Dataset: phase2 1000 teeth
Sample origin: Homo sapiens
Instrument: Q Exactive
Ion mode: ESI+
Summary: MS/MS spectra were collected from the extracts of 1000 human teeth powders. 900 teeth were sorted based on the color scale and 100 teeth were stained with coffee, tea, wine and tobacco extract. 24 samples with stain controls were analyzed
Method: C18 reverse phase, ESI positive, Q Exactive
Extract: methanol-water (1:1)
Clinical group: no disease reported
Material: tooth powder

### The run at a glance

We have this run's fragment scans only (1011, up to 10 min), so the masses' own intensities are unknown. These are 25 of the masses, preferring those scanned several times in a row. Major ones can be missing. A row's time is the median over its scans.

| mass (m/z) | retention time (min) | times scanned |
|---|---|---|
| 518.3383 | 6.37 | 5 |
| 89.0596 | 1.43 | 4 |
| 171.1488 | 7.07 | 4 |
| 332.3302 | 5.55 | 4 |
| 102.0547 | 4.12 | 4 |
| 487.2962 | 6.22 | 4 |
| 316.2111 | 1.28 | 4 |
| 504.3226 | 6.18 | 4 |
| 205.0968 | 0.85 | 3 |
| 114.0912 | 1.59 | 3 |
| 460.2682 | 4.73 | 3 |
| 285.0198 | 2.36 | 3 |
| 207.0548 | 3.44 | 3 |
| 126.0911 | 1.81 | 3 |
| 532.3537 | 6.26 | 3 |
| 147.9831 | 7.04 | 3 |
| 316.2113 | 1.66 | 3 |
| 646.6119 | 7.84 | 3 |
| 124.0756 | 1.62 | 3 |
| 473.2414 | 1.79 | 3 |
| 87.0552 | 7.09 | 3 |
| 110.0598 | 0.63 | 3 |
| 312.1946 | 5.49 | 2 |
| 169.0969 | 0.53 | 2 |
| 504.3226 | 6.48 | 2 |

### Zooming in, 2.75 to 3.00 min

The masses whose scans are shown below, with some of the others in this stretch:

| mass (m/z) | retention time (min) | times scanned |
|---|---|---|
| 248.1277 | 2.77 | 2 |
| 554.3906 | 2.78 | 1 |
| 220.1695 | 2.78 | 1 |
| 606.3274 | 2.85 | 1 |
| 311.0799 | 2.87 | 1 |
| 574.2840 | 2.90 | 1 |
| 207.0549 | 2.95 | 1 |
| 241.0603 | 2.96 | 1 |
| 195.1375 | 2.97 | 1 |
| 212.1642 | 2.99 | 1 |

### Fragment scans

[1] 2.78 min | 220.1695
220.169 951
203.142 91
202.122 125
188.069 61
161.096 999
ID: Ion formula C14H22NO+; adduct and structure open. Estimated probability 1.00.
Assigned peaks: 161.096 = C11H13O+ | 203.142 = C14H19O+ | 220.169 = C14H22NO+ precursor

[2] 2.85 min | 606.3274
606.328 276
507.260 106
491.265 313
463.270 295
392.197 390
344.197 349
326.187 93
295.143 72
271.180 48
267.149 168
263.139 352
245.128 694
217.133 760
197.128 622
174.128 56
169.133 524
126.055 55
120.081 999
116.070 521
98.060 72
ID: Likely formula C33H43N5O6 ([M+H]+, ion C33H44N5O6+). Estimated probability 1.00. Class: Polypeptides.
Structure candidates for C33H43N5O6 [M+H]+, most likely first: 22% CC(C)C(N)C(=O)N1CCCC1C(=O)NC(Cc1ccccc1)C(=O)NC(Cc1ccccc1)C(=O)N1CCCC1C(=O)O (in silico) | 78% something else
Assigned peaks: 98.060 = C5H8NO+ | 116.070 = C5H10NO2+ | 120.081 = C8H10N+ | 126.055 = C6H8NO2+ | 169.133 = C9H17N2O+ | 174.128 = C12H16N+ | 197.128 = C10H17N2O2+ | 217.133 = C13H17N2O+ | 245.128 = C14H17N2O2+ | 263.139 = C14H19N2O3+ | 267.149 = C17H19N2O+ | 271.180 = C17H23N2O+ | 295.143 = C18H19N2O2+ | 326.187 = C19H24N3O2+ | 344.197 = C19H26N3O3+ | 392.197 = C23H26N3O3+ | 463.270 = C27H35N4O3+ | 491.265 = C28H35N4O4+ | 507.260 = C28H35N4O5+ | 606.328 = C33H44N5O6+ precursor

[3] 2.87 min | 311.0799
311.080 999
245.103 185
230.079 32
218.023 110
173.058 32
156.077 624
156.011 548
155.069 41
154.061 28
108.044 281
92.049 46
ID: Level 2: Sulfadimethoxine | C12H14N4O4S | [M+H]+ | COc1cc(NS(=O)(=O)c2ccc(N)cc2)nc(OC)n1.
Assigned peaks: 92.049 = C6H6N+ (piece *c1ccc(N)cc1) | 108.044 = C6H6NO+ | 154.061 = C6H8N3O2+ (piece *Nc1cc(OC)nc(OC)n1) | 156.011 = C6H6NO2S+ (piece *S(=O)(=O)c1ccc(N)cc1) | 156.077 = C6H10N3O2+ (piece *Nc1cc(OC)nc(OC)n1) | 218.023 = C6H8N3O4S+ (piece *S(=O)(=O)Nc1cc(OC)nc(OC)n1) | 245.103 = C12H13N4O2+ | 311.080 = C12H15N4O4S+ precursor

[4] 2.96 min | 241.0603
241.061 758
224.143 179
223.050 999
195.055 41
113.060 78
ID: Likely formula C13H8N2O3 ([M+H]+, ion C13H9N2O3+). Estimated probability 0.87.
Structure candidates for C13H8N2O3 [M+H]+, most likely first: 37% 1,4-DPCA, O=C(O)c1c[nH]c2c(ccc3cccnc32)c1=O | 7% 6-hydroxyphenazine-1-carboxylic acid, O=C(O)c1cccc2nc3c(O)cccc3nc12 | 56% something else
Assigned peaks: 195.055 = C12H7N2O+ | 223.050 = C13H7N2O2+ | 241.061 = C13H9N2O3+ precursor

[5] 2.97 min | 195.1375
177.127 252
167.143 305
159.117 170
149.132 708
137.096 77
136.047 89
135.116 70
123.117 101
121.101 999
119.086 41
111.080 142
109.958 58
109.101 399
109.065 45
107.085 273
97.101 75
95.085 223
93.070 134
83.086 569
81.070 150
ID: Ion formula C12H19O2+; adduct and structure open. Estimated probability 1.00.
Assigned peaks: 81.070 = C6H9+ | 83.086 = C6H11+ | 93.070 = C7H9+ | 95.085 = C7H11+ | 97.101 = C7H13+ | 107.085 = C8H11+ | 109.065 = C7H9O+ | 109.101 = C8H13+ | 111.080 = C7H11O+ | 119.086 = C9H11+ | 121.101 = C9H13+ | 123.117 = C9H15+ | 135.116 = C10H15+ | 137.096 = C9H13O+ | 149.132 = C11H17+ | 159.117 = C12H15+ | 167.143 = C11H19O+ | 177.127 = C12H17O+

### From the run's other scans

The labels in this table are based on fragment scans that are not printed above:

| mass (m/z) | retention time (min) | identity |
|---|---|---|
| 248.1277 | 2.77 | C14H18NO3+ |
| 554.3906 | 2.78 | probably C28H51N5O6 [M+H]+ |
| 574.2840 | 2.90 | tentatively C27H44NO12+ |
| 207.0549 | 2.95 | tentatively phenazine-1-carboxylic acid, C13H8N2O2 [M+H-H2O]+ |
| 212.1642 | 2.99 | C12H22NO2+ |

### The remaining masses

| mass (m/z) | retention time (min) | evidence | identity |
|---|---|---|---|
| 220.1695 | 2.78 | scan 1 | C14H22NO+ |
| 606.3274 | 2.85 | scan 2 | probably C33H43N5O6 [M+H]+ |
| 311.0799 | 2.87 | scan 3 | putatively Sulfadimethoxine, C12H14N4O4S [M+H]+, often an added standard |
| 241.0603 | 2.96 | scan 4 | probably C13H8N2O3 [M+H]+ |
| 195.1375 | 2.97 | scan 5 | C12H19O2+ |